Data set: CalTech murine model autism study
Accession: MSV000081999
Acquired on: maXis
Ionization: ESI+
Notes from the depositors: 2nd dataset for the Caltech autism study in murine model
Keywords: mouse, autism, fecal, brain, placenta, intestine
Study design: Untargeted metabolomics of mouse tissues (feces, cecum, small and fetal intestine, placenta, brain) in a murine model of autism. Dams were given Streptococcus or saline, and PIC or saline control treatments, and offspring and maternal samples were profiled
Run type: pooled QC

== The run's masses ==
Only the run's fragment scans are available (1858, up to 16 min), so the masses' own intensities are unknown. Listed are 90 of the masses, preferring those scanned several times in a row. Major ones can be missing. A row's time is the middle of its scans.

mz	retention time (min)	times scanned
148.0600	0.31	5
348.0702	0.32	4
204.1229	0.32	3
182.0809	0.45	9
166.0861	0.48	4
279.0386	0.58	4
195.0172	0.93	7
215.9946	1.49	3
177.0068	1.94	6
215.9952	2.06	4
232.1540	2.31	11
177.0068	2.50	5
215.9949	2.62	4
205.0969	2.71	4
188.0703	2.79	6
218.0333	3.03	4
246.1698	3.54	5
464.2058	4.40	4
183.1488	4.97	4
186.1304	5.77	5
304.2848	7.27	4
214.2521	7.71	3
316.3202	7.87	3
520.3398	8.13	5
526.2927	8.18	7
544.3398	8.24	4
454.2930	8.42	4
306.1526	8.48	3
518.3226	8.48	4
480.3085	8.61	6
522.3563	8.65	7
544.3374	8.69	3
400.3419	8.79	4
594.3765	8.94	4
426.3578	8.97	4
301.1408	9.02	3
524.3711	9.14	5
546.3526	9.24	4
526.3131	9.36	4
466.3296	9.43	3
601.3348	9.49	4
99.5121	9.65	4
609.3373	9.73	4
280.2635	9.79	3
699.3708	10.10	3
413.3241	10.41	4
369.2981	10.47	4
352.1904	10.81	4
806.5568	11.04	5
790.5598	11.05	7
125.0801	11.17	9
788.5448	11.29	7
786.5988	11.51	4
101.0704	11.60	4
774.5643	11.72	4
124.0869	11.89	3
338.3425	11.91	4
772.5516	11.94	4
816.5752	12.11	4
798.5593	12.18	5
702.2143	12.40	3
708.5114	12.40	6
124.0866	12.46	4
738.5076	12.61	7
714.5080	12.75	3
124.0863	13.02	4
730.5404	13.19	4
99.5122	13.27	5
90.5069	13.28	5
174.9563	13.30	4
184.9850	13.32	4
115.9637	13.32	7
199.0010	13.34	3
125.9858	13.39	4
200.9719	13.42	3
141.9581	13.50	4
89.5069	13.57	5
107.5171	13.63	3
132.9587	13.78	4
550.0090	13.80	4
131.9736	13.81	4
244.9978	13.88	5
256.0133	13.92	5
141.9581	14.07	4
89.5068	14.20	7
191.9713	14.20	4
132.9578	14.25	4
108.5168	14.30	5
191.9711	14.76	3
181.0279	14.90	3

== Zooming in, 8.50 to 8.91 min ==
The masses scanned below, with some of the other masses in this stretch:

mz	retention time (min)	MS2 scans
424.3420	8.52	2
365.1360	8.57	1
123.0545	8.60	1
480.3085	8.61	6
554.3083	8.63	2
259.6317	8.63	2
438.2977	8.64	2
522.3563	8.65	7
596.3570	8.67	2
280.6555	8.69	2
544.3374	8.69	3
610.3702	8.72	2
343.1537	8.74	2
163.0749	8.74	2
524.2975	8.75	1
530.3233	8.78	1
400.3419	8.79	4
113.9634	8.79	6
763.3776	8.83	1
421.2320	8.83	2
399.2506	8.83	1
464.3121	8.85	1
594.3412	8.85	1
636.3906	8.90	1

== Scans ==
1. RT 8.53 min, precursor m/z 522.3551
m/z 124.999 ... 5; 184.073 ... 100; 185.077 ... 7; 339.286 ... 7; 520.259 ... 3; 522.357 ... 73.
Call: Ion formula C26H53NO7P+; adduct and structure open.
Peak assignments: 124.999 C2H6O4P+; 184.073 C5H15NO4P+; 522.357 precursor

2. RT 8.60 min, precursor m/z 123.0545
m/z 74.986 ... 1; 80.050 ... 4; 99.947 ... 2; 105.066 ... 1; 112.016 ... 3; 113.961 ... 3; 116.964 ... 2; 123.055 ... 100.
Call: [M+H]+ of C6H6N2O; best candidate, uncertain: Nicotinamide, NC(=O)c1cccnc1.

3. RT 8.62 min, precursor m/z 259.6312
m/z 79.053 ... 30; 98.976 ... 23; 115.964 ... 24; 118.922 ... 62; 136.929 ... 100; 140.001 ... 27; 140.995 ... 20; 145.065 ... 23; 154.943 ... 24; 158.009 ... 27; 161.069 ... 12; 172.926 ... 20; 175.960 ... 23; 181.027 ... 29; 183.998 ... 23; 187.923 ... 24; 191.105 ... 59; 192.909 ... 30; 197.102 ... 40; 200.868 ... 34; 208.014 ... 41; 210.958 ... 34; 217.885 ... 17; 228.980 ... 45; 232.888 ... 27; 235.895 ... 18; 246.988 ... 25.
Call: Likely inorganic or metal-containing ion. A better scan would help confirm this.

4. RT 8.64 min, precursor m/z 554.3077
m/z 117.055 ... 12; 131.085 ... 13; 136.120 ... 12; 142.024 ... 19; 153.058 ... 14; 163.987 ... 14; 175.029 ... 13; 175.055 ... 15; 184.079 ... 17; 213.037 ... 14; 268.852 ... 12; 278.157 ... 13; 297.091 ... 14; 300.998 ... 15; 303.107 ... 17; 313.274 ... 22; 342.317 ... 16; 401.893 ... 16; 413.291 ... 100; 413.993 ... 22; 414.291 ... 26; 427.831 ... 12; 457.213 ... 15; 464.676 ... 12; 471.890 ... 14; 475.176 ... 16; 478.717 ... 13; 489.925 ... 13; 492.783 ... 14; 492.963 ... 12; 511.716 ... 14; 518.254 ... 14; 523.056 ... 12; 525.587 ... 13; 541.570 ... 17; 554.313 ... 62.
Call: Best ion formula, uncertain: C25H49NO10P+.

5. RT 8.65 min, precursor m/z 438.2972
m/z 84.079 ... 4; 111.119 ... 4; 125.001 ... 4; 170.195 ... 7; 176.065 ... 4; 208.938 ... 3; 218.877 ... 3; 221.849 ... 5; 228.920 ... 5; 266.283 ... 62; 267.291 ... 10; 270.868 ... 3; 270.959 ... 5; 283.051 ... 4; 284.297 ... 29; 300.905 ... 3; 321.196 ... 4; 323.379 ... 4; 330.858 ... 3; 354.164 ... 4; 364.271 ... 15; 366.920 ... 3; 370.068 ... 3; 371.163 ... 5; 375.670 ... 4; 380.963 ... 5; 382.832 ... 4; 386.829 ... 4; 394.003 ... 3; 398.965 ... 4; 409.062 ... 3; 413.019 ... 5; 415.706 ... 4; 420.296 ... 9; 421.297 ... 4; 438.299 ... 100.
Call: Tentatively the lipid LPE O-16:1 (C21H44NO6P, [M+H]+).
Peak assignments: 125.001 C2H6O4P+; 266.283 C18H36N+; 284.297 C18H38NO+; 438.299 precursor

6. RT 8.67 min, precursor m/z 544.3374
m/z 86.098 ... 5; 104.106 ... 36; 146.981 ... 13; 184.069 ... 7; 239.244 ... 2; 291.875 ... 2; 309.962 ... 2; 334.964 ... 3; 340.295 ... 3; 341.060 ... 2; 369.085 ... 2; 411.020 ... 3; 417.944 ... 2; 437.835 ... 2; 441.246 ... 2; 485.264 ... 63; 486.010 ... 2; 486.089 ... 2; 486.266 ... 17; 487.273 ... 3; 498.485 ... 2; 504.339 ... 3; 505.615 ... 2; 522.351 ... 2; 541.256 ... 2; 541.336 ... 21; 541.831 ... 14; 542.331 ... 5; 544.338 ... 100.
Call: Likely formula C26H52NO7P ([M+Na]+, ion C26H52NNaO7P+). Class: Glycerophospholipids.
Peak assignments: 104.106 C5H14NO+; 146.981 C2H5NaO4P+; 485.264 C23H43NaO7P+ (C3H9N lost); 544.338 precursor

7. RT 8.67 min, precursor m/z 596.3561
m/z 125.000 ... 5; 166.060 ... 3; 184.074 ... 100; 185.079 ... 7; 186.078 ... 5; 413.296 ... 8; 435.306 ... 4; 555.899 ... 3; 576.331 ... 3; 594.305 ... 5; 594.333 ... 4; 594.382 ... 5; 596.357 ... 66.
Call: Tentatively the lipid PC 20:1;O2 (C28H54NO10P, [M+H]+).
Peak assignments: 125.000 C2H6O4P+; 435.306 C26H43O5+; 596.357 precursor

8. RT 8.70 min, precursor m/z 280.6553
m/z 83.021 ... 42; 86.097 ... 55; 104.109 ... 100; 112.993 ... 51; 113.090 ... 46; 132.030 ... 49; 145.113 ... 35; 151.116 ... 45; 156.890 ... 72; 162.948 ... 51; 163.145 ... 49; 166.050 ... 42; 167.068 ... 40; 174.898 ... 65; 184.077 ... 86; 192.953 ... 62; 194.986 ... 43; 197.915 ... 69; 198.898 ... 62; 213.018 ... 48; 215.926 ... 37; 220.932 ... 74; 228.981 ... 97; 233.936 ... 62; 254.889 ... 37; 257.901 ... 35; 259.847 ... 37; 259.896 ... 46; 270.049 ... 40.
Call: Likely inorganic or metal-containing ion. A better scan would help confirm this.

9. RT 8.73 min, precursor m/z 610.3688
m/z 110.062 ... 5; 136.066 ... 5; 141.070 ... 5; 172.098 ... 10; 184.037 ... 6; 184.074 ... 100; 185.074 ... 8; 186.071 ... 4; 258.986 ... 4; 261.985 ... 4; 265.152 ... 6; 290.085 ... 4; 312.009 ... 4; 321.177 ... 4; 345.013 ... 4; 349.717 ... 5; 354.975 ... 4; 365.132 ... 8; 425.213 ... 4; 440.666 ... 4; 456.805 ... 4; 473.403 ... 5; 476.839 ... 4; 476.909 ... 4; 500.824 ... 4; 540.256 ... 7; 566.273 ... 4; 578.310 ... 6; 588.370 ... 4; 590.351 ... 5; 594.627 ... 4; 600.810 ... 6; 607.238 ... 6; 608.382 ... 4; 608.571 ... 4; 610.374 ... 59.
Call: Likely formula C29H56NO10P ([M+H]+, ion C29H57NO10P+). Class: Glycerophospholipids. A better scan would help confirm this.
Peak assignments: 141.070 C11H9+; 172.098 C8H14NO3+; 184.037 C4H11NO5P+; 610.374 precursor

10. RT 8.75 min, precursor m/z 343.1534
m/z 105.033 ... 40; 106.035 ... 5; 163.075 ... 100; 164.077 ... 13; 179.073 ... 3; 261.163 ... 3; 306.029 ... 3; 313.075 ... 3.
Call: Likely Di(propylene glycol) dibenzoate, CC(COCC(C)OC(=O)c1ccccc1)OC(=O)c1ccccc1 (C20H22O5, [M+H]+). A better scan would help confirm this.
Candidates for C20H22O5 [M+H]+, with the chance of each: Di(propylene glycol) dibenzoate, CC(COCC(C)OC(=O)c1ccccc1)OC(=O)c1ccccc1 0.77; 2-(2-benzoyloxypropoxy)propyl benzoate, CC(COC(=O)c1ccccc1)OCC(C)OC(=O)c1ccccc1 0.03; none of these 0.20
Peak assignments: 105.033 C7H5O+ benzoyl; 163.075 C10H11O2+ from *CC(C)OC(=O)c1ccccc1

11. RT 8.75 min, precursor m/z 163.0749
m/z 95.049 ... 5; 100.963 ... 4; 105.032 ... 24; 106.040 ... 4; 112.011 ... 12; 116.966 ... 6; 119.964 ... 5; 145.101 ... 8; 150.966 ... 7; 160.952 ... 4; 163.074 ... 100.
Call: Likely formula C10H10O2 ([M+H]+, ion C10H11O2+).

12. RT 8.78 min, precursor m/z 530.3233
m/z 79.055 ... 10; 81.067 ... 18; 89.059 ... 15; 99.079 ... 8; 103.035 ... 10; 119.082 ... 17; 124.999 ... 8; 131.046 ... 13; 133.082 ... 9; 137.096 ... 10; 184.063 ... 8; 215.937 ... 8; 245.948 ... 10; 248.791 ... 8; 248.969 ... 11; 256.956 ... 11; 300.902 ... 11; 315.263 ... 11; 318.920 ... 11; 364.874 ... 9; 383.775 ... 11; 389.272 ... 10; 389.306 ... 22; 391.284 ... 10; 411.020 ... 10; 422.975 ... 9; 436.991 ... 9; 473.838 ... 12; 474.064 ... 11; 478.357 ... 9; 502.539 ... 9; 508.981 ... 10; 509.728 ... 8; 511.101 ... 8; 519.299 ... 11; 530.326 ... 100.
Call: [M+H]+ of LPE 22:4, C27H48NO7P (rule-based lipid annotation).
Peak assignments: 79.055 C6H7+; 99.079 C6H11O+; 137.096 C9H13O+; 389.306 C25H41O3+; 391.284 C24H39O4+; 530.326 precursor

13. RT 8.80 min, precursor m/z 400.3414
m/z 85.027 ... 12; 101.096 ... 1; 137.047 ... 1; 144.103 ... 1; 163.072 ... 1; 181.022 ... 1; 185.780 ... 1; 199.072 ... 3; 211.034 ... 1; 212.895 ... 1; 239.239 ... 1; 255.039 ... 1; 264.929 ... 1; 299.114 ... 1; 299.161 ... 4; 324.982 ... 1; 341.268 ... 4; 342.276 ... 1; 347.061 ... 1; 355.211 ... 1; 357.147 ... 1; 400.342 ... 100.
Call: Ion formula C23H46NO4+; adduct and structure open. A better scan would help confirm this.
Peak assignments: 85.027 C4H5O2+; 101.096 C6H13O+; 341.268 C20H37O4+ (C3H9N lost); 400.342 precursor

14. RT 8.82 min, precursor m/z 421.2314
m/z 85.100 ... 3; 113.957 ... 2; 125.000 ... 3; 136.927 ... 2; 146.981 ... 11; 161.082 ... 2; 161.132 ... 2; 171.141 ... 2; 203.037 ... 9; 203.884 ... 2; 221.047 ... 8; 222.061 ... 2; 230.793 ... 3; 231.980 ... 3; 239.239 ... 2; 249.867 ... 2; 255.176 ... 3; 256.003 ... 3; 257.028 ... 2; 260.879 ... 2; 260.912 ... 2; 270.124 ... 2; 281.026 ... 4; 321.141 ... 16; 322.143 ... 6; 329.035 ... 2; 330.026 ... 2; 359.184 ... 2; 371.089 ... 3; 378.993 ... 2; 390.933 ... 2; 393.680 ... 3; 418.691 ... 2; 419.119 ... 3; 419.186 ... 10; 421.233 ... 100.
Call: [M+Na]+ of C18H39O7P; best candidate, uncertain: Tri(butoxyethyl)phosphate, CCCCOCCOP(=O)(OCCOCCCC)OCCOCCCC.

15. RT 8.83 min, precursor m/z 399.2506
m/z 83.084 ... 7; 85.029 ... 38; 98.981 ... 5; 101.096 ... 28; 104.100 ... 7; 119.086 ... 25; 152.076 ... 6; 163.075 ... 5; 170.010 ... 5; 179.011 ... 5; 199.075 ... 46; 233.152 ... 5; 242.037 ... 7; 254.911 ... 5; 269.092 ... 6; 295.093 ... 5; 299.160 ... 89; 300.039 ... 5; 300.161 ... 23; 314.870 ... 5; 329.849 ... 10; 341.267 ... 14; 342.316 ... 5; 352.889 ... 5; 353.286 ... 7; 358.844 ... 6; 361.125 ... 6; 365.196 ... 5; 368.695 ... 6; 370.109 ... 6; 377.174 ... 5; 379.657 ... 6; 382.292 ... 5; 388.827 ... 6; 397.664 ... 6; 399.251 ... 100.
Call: Elutes with scan 14, and the two masses fit one molecule, C18H39O7P, as [M+Na]+ there and [M+H]+ here. [M+H]+ of C18H39O7P; a weak lead is Tri(butoxyethyl)phosphate, CCCCOCCOP(=O)(OCCOCCCC)OCCOCCCC or something close to it. Class: Organic phosphoric acids and derivatives.
Candidates for C18H39O7P [M+H]+, with the chance of each: Tri(butoxyethyl)phosphate, CCCCOCCOP(=O)(OCCOCCCC)OCCOCCCC 0.56; tris[1-(2-methylpropoxy)ethyl] phosphate, CC(C)COC(C)OP(=O)(OC(C)OCC(C)C)OC(C)OCC(C)C 0.12; none of these 0.32
Peak assignments: 85.029 C4H5O2+; 101.096 C6H13O+; 119.086 C9H11+; 163.075 C10H11O2+; 233.152 C15H21O2+; 299.160 C12H28O6P+; 399.251 precursor

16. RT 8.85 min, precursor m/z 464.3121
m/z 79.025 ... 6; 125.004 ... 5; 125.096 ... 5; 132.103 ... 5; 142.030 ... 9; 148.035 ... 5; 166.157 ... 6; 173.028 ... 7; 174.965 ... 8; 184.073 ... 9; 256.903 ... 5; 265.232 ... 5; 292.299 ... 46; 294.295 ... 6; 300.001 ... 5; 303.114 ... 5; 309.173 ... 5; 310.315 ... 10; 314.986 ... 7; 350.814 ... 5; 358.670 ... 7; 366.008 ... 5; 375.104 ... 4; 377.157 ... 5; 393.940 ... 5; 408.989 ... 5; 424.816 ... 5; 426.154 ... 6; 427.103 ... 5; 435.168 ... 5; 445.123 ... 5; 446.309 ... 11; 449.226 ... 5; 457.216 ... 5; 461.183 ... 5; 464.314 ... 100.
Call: Ion formula C23H47NO6P+; adduct and structure open. A better scan would help confirm this.

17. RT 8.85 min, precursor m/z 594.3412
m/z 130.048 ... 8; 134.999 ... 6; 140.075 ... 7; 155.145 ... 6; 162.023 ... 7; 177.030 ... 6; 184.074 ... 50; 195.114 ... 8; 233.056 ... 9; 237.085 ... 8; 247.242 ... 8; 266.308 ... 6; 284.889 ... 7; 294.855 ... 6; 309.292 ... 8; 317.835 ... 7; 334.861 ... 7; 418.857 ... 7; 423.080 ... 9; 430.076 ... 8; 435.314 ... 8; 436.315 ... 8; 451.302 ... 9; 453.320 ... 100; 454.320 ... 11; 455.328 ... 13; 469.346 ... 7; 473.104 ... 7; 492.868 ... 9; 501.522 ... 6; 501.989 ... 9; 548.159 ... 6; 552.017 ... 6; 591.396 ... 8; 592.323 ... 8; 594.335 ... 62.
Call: Best ion formula, uncertain: C28H53NO10P+.
Peak assignments: 177.030 C6H10O4P+; 195.114 C8H20O3P+; 233.056 C9H14O5P+; 247.242 C18H31+; 436.315 C22H47NO5P+; 451.302 C26H43O6+; 453.320 C26H45O6+; 469.346 C27H50O4P+; 594.335 precursor

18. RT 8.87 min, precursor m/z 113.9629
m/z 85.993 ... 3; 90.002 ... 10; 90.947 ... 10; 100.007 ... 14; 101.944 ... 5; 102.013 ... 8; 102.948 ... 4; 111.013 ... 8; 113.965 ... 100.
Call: Likely inorganic or metal-containing ion. A better scan would help confirm this.

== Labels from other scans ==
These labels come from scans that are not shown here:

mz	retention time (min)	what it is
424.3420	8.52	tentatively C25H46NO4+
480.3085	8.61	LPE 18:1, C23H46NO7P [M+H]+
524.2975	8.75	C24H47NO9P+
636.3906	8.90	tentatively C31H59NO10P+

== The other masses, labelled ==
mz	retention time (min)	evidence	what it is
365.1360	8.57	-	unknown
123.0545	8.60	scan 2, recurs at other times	tentatively Nicotinamide, C6H6N2O [M+H]+ (perhaps background, or a peak's tail)
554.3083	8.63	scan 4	tentatively C25H49NO10P+
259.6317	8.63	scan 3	probably an inorganic or metal-containing ion
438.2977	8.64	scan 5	tentatively LPE O-16:1, C21H44NO6P [M+H]+
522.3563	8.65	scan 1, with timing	probably [M+H]+ of the molecule that gives 544.3374 (C26H52NO7P)
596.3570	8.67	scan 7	tentatively PC 20:1;O2, C28H54NO10P [M+H]+
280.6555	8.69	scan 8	probably an inorganic or metal-containing ion
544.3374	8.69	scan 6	probably C26H52NO7P [M+Na]+
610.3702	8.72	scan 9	probably C29H56NO10P [M+H]+
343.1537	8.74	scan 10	likely Di(propylene glycol) dibenzoate, C20H22O5 [M+H]+, usually a lab contaminant
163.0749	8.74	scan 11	probably C10H10O2 [M+H]+
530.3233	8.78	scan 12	LPE 22:4, C27H48NO7P [M+H]+
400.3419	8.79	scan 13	probably C23H46NO4+
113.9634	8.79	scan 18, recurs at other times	probably an inorganic or metal-containing ion (perhaps background, or a peak's tail)
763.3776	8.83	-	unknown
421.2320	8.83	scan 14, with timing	probably [M+Na]+ of the molecule that gives 399.2506 (tentatively Tri(butoxyethyl)phosphate or an isomer), usually a lab contaminant
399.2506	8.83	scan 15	tentatively Tri(butoxyethyl)phosphate or an isomer, C18H39O7P [M+H]+, usually a lab contaminant
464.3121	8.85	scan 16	probably C23H47NO6P+
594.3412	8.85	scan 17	tentatively C28H53NO10P+

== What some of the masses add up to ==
- At 8.69 min, 2 masses probably come from one molecule, C26H52NO7P: 544.3374 [M+Na]+ and 522.3563 [M+H]+.
- At 8.83 min, 2 masses probably come from one molecule, tentatively Tri(butoxyethyl)phosphate or an isomer (C18H39O7P), usually a lab contaminant: 399.2506 [M+H]+ and 421.2320 [M+Na]+.